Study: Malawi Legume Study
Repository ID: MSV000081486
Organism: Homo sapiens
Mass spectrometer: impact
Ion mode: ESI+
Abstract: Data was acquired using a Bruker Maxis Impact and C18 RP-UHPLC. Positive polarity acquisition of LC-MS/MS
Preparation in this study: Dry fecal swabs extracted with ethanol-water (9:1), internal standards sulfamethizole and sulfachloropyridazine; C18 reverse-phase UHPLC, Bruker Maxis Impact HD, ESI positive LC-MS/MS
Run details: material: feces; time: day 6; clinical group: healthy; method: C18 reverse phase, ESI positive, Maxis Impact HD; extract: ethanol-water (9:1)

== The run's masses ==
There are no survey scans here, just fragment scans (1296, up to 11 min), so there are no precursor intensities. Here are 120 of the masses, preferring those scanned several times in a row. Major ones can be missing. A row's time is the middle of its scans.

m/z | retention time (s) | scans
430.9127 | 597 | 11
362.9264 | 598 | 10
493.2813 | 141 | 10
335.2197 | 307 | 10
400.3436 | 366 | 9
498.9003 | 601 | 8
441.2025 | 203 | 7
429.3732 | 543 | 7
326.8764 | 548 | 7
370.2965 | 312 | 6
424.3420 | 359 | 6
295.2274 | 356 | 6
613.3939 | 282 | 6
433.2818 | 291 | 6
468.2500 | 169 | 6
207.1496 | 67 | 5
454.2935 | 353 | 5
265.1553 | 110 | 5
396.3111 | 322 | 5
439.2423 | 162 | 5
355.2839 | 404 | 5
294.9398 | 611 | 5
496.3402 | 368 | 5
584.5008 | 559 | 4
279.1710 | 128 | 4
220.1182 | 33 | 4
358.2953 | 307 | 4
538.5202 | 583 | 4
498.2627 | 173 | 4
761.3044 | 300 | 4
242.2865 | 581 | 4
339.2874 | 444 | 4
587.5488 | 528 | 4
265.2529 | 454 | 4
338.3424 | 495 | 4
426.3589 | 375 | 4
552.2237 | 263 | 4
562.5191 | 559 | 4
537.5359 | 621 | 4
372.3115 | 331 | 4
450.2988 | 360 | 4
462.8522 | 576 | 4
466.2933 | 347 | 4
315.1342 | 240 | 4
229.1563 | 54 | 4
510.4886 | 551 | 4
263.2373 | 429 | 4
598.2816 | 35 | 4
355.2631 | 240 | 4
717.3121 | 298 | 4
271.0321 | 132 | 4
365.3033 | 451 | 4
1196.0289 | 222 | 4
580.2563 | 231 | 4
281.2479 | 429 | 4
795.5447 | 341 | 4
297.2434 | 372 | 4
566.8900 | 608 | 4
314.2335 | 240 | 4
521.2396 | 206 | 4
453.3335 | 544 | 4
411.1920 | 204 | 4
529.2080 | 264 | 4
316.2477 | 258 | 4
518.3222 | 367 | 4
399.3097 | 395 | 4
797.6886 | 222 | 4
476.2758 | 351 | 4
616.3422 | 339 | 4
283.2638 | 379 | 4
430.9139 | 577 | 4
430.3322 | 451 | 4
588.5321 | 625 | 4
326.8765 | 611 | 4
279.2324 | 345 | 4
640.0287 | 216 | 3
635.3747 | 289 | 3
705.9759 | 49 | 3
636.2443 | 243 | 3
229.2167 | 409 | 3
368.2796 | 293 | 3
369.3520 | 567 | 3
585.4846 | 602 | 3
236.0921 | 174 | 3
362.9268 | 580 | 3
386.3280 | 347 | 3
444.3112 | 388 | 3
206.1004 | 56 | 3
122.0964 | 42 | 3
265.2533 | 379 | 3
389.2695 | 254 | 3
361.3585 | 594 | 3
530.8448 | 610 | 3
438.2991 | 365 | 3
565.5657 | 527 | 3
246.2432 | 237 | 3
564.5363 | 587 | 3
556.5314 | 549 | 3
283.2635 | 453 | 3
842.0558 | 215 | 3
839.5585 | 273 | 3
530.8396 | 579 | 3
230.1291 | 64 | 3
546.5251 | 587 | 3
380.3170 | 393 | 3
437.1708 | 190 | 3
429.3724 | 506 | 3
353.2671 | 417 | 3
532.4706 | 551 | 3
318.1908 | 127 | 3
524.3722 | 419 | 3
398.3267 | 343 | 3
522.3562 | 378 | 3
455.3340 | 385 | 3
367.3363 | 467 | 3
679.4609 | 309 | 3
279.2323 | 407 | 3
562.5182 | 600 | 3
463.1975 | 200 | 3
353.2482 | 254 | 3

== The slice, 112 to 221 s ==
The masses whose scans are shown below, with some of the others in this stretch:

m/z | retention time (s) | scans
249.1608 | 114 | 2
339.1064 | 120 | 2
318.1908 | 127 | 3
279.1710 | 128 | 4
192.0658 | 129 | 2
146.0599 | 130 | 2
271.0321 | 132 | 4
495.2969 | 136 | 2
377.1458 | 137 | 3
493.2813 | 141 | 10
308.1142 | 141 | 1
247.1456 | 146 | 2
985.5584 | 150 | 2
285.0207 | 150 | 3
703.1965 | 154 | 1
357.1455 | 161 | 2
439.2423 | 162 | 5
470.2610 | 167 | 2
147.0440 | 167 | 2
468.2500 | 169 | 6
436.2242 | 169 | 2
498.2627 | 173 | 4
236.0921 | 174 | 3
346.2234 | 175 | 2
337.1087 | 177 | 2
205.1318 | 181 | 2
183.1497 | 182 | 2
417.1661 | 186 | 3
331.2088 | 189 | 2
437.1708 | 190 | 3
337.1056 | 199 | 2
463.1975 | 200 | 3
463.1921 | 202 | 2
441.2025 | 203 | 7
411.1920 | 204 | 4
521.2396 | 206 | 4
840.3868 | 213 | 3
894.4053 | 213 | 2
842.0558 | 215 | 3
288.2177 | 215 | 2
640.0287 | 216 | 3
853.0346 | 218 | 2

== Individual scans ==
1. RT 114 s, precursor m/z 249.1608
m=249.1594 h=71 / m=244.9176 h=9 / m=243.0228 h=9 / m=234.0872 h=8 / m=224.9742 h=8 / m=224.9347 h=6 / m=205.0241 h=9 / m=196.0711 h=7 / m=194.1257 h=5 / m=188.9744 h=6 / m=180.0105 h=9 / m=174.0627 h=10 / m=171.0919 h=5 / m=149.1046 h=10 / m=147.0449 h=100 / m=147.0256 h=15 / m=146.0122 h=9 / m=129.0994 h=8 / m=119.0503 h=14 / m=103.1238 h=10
Tentative composition C14H21N2O2+. May be an in-source fragment.

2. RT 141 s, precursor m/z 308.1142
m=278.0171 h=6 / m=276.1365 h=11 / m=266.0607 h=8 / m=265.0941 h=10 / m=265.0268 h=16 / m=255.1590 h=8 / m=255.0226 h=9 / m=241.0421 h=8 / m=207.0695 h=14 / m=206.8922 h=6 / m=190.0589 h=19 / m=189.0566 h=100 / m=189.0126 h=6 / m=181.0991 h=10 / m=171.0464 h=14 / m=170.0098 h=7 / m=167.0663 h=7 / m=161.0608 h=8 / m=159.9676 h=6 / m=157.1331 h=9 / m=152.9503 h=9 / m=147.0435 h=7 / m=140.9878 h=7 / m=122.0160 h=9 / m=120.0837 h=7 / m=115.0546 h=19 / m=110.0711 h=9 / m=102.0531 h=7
Ion C15H18NO6+, likely [M+H]+ of C15H17NO6; structure open. A better scan would help confirm this. Estimated probability 0.75.

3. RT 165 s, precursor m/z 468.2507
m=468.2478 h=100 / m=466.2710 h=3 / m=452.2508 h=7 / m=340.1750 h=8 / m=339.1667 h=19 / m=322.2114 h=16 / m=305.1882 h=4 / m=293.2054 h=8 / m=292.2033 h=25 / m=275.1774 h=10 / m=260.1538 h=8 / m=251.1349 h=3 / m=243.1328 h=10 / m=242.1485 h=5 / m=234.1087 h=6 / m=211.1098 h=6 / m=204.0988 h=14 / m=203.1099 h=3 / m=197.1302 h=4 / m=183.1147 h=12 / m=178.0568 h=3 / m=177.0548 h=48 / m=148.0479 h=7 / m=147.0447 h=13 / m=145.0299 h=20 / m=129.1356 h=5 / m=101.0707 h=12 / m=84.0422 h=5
Tentative composition C26H34N3O5+. Estimated probability 0.63.
Structure candidates for C26H33N3O5 [M+H]+, most likely first: COc1cc(C=CC(=O)NCCCCNCCCNC(=O)C=Cc2ccc(O)cc2)ccc1O 10%; COc1cc(C=CC(=O)NCCCCNCCCNC(=O)C=Cc2cccc(O)c2)ccc1O (in silico) 3%; COc1cc(C=CC(=O)NCCCNCCCCNC(=O)C=Cc2ccc(O)cc2)ccc1O 3%; COc1cc(C=CC(=O)N(CCCCN)CCCNC(=O)C=Cc2ccc(O)cc2)ccc1O 3%; other 81%

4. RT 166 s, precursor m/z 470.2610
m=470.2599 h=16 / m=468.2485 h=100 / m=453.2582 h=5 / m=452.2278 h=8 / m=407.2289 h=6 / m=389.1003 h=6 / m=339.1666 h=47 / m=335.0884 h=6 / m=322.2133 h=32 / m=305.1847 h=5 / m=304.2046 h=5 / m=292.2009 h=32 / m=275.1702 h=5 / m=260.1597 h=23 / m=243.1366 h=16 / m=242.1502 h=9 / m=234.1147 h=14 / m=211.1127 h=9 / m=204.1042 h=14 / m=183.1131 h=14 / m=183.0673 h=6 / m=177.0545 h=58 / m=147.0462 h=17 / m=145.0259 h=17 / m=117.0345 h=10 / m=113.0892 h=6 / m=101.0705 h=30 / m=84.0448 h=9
Tentative composition C21H36N5O7+. A better scan would help confirm this. Estimated probability 0.78.

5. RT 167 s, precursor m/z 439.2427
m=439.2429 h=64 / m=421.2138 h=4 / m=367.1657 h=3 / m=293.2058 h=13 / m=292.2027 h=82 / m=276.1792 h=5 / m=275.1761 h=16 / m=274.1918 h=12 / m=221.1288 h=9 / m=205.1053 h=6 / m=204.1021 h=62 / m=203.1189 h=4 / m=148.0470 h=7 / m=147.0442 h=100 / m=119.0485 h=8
[M+H]+ of C25H31N3O4; best candidate, uncertain: Dicoumaroyl Spermidine, O=C(C=Cc1ccc(O)cc1)NCCCCNCCCNC(=O)C=Cc1ccc(O)cc1. The selected precursor is its M+1 isotope peak. Estimated probability 0.50.

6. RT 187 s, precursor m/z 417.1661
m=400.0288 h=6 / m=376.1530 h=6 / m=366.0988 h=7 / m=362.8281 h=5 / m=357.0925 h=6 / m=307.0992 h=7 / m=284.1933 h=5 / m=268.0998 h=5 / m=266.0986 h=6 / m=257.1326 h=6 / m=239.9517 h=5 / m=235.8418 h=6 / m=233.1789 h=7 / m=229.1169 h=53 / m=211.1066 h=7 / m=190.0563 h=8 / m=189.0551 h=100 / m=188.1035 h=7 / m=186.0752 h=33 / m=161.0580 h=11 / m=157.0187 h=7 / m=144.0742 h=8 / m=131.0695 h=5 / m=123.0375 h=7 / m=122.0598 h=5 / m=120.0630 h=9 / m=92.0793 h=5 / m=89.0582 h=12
Tentative composition C21H25N2O7+. Estimated probability 0.80.

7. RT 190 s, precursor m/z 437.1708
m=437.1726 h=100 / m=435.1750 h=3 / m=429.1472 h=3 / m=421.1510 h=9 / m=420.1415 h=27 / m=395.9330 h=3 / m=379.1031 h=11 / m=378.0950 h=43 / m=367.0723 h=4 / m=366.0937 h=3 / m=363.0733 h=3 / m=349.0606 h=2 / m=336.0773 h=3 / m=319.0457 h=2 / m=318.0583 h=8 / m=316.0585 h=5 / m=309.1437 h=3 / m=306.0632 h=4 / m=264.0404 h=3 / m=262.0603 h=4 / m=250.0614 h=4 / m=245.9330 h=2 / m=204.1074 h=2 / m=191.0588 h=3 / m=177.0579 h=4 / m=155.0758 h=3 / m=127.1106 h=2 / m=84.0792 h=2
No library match. Candidate ion formulas, none certain: C24H25N2O6+, score 0.75; C16H29N4O8S+, score 0.25. If C24H25N2O6+: assigned ions: 420.1415 C24H22NO6+, 378.0950 C21H16NO6+, 127.1106 C8H15O+. Mass differences fit NH3 to 420.1415, C3H9N to 378.0950.

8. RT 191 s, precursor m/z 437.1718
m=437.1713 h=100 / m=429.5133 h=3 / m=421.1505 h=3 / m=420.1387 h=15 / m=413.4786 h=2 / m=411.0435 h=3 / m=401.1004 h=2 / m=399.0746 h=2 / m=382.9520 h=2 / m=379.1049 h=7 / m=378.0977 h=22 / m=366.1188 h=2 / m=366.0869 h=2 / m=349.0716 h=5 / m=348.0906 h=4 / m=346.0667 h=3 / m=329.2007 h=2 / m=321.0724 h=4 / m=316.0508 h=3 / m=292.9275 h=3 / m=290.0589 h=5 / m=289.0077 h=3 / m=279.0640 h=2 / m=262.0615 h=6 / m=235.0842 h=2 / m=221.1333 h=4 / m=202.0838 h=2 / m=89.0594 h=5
Tentative composition C24H25N2O6+. A better scan would help confirm this.

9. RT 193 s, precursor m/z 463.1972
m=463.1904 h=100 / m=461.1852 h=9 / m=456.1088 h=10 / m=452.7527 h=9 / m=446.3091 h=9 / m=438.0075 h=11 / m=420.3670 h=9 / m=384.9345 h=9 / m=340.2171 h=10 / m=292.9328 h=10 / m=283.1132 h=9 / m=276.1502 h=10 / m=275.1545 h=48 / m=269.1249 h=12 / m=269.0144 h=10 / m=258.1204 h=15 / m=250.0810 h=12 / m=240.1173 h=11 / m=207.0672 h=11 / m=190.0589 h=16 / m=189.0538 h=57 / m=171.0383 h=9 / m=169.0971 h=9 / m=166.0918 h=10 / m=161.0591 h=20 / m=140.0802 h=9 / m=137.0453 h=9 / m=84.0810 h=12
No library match. No confident formula. By mass alone: 169.0971 C8H13N2O2+, 137.0453 C5H5N4O+, 84.0810 C5H10N+. Commonly read as 84.0810 (lysine or pipecolate immonium), though other structures fit.

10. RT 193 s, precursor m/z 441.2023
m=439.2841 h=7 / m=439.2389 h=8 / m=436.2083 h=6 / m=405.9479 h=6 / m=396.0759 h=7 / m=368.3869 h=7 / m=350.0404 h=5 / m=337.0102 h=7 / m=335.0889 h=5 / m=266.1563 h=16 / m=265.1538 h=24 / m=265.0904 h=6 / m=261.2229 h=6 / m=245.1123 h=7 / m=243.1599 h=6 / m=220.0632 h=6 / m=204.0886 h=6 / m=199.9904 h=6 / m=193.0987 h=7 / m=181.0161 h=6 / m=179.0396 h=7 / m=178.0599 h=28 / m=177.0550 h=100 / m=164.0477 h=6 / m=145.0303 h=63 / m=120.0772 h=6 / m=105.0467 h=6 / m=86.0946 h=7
Fragments: 265.1538 C14H21N2O3+, 245.1123 C10H17N2O5+, 177.0550 C10H9O3+. Likely Diferuloyl putrescine, COc1cc(C=CC(=O)NCCCCNC(=O)C=Cc2ccc(O)c(OC)c2)ccc1O or a close isomer (C24H28N2O6, [M+H]+). Estimated probability 0.74. Class: Cinnamic acids and derivatives.
Structure candidates for C24H28N2O6 [M+H]+, most likely first: Diferuloyl putrescine, COc1cc(C=CC(=O)NCCCCNC(=O)C=Cc2ccc(O)c(OC)c2)ccc1O 45%; COc1ccc(C=CC(=O)NCCCCNC(=O)C=Cc2ccc(OC)c(O)c2)cc1O 10%; other 45%

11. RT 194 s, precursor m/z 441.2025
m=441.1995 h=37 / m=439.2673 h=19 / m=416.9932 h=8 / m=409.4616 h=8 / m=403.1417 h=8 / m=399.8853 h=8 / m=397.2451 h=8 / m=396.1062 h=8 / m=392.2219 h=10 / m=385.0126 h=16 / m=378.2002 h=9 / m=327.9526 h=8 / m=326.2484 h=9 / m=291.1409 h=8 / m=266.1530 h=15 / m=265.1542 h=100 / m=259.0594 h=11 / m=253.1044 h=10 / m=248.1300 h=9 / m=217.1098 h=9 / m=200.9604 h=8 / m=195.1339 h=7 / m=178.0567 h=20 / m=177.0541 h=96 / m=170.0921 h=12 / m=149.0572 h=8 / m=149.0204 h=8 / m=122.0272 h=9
Assigned ions: 266.1530 C18H20NO+, 265.1542 C14H21N2O3+, 259.0594 C14H11O5+, 195.1339 C7H19N2O4+, 177.0541 C10H9O3+. Likely Diferuloyl putrescine, COc1cc(C=CC(=O)NCCCCNC(=O)C=Cc2ccc(O)c(OC)c2)ccc1O or a close isomer (C24H28N2O6, [M+H]+). Estimated probability 0.74. Class: Cinnamic acids and derivatives.
Structure candidates for C24H28N2O6 [M+H]+, most likely first: Diferuloyl putrescine, COc1cc(C=CC(=O)NCCCCNC(=O)C=Cc2ccc(O)c(OC)c2)ccc1O 45%; COc1ccc(C=CC(=O)NCCCCNC(=O)C=Cc2ccc(OC)c(O)c2)cc1O 8%; other 47%

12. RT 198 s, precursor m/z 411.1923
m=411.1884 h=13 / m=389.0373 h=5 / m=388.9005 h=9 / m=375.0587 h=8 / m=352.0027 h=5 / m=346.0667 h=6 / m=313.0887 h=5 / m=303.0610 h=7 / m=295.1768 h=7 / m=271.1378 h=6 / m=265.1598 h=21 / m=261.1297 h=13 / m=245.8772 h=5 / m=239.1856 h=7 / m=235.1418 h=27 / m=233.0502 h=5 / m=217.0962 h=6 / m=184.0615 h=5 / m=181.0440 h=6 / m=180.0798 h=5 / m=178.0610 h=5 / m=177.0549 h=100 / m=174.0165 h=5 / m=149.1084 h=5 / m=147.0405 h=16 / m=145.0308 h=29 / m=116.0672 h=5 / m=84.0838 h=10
Peaks explained: 217.0962 C12H13N2O2+, 180.0798 C13H10N+, 177.0549 C10H9O3+, 147.0405 C4H7N2O4+. Ion C23H27N2O5+, likely [M+H]+ of C23H26N2O5; structure open. Estimated probability 0.84. Class: Cinnamic acids and derivatives.
Structure candidates for C23H26N2O5 [M+H]+, most likely first: COc1cc(C=CC(=O)NCCCCNC(=O)C=Cc2ccc(O)cc2)ccc1O 39%; Coumaroyl feruloylputrescine, COc1cc(C=CC(=O)N(CCCCN)C(=O)C=Cc2ccc(O)cc2)ccc1O 4%; other 57%

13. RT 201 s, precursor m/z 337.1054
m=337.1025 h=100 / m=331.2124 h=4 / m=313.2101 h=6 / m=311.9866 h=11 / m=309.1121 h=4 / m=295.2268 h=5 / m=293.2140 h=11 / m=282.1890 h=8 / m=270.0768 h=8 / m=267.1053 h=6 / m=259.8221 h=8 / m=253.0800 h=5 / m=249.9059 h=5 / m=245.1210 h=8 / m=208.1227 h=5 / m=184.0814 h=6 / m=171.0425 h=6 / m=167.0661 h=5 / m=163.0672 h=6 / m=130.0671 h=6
Tentative composition C18H18NaO5+. This ion alone may not settle the call.

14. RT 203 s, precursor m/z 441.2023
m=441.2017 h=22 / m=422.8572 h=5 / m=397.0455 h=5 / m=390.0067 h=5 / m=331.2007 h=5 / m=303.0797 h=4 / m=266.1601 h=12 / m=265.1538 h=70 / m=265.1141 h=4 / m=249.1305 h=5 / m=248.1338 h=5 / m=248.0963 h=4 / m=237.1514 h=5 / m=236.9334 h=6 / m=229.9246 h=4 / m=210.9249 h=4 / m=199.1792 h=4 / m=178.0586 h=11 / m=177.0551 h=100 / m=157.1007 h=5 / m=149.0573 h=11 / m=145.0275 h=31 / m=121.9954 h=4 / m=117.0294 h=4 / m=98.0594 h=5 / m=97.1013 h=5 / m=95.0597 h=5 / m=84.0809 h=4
Fragments: 265.1538 C14H21N2O3+, 145.0275 C9H5O2+. Ion formula C24H29N2O6+; adduct and structure open.

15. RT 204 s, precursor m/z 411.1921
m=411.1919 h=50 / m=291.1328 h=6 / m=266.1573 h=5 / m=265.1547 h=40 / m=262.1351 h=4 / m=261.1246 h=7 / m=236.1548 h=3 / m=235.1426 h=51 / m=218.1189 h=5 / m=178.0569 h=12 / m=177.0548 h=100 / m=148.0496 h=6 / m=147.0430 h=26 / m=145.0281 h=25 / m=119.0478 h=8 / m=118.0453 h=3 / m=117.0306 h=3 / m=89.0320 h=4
Peaks explained: 235.1426 C13H19N2O2+, 177.0548 C10H9O3+. [M+H]+ of C23H26N2O5, probably COc1cc(C=CC(=O)NCCCCNC(=O)C=Cc2ccc(O)cc2)ccc1O. Estimated probability 0.70. Class: Cinnamic acids and derivatives.
Structure candidates for C23H26N2O5 [M+H]+, most likely first: COc1cc(C=CC(=O)NCCCCNC(=O)C=Cc2ccc(O)cc2)ccc1O 70%; Coumaroyl feruloylputrescine, COc1cc(C=CC(=O)N(CCCCN)C(=O)C=Cc2ccc(O)cc2)ccc1O 4%; other 26%

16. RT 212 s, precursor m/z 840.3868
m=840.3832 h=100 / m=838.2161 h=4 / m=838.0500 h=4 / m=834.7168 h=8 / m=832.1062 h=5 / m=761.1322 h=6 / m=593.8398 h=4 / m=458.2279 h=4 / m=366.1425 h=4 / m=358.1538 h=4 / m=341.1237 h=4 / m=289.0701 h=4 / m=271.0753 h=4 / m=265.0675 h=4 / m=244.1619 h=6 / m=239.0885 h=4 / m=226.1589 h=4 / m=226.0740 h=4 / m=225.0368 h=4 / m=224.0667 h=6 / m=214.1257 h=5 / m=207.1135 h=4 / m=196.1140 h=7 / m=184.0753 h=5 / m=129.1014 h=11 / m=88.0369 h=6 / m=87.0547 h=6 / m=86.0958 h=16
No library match. No confident formula. By mass alone: 87.0547 C3H7N2O+, 86.0958 C5H12N+.

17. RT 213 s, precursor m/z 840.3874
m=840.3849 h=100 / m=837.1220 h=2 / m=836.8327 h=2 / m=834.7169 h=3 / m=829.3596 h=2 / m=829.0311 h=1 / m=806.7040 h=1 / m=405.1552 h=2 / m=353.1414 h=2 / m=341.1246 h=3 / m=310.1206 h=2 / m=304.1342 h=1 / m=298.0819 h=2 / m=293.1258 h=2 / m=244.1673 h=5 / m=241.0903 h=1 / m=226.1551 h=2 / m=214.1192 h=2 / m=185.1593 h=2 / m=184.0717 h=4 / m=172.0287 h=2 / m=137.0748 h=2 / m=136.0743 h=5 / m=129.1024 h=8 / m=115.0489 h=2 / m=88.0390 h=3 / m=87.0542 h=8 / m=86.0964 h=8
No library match. No confident formula. By mass alone: 129.1024 C6H13N2O+, 88.0390 C3H6NO2+, 86.0964 C5H12N+.

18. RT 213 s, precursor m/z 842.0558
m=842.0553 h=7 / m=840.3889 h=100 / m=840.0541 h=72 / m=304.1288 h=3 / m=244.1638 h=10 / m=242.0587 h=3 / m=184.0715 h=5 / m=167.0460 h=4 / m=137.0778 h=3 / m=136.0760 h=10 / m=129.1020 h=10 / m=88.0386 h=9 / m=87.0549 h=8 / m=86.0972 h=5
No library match. No confident formula. By mass alone: 129.1020 C6H13N2O+, 88.0386 C3H6NO2+, 87.0549 C3H7N2O+.

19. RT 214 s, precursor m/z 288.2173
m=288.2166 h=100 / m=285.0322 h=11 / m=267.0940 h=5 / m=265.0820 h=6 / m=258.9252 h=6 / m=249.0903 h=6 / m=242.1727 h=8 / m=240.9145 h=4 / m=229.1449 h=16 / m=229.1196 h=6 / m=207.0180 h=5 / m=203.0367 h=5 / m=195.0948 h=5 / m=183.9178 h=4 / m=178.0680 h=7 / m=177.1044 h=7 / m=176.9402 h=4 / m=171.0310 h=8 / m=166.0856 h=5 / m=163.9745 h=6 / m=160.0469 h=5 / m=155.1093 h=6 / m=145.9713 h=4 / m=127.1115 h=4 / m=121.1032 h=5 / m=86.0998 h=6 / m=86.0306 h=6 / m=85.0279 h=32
Fragment formulas: 127.1115 C8H15O+, 85.0279 C4H5O2+. Ion formula C15H30NO4+; adduct and structure open.

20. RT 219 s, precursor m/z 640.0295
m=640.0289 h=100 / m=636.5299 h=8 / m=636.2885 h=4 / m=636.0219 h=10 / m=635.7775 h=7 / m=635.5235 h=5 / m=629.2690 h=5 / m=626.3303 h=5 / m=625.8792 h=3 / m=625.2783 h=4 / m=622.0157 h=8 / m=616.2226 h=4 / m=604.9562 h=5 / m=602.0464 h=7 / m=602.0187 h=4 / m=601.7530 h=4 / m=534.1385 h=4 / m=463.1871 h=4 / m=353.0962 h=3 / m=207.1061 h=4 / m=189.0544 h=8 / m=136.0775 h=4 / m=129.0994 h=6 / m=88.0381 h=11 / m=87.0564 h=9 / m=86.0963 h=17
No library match. No confident formula. Mass differences fit H2O to 622.0157. By mass alone: 86.0963 C5H12N+. Commonly read as 86.0963 (leucine or isoleucine immonium), though other structures fit.

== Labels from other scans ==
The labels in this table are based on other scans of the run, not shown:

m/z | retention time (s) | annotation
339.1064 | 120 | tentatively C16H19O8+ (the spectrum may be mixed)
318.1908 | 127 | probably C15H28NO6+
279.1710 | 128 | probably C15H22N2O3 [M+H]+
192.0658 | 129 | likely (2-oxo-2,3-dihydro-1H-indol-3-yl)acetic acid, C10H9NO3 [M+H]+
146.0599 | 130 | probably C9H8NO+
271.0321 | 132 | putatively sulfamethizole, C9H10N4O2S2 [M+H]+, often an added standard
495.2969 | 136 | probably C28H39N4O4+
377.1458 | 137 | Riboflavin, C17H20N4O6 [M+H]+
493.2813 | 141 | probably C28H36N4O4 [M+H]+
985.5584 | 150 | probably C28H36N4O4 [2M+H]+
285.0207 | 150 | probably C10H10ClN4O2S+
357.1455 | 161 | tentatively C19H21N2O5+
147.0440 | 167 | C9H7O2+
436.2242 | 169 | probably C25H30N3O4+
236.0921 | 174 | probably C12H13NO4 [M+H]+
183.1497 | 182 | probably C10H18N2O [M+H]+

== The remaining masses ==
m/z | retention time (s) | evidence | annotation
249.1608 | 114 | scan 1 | tentatively C14H21N2O2+
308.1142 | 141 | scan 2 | probably C15H17NO6 [M+H]+
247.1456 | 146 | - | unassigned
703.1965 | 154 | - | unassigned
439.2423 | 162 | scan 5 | perhaps an isotope peak of C25H32N3O4+
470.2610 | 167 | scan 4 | tentatively C21H36N5O7+
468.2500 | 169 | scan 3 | tentatively C26H34N3O5+
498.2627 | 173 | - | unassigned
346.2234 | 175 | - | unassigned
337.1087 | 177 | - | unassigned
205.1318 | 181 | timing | probably [M+Na]+ of the molecule that gives 183.1497 (C10H18N2O)
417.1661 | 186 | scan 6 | tentatively C21H25N2O7+
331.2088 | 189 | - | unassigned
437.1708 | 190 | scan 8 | tentatively C24H25N2O6+
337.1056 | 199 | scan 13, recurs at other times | tentatively C18H18NaO5+ (perhaps background, or a peak's tail)
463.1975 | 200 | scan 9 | unassigned
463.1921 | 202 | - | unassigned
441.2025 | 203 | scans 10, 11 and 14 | likely Diferuloyl putrescine or an isomer, C24H28N2O6 [M+H]+
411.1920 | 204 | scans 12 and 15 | likely COc1cc(C=CC(=O)NCCCCNC(=O)C=Cc2ccc(O)cc2)ccc1O, C23H26N2O5 [M+H]+
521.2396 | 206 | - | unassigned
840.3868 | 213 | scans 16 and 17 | unassigned
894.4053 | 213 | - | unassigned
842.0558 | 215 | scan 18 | unassigned
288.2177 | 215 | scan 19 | probably C15H30NO4+
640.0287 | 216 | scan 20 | unassigned
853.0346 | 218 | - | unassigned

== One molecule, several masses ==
- At 182 s, 2 masses probably come from one molecule, C10H18N2O: 183.1497 [M+H]+ and 205.1318 [M+Na]+.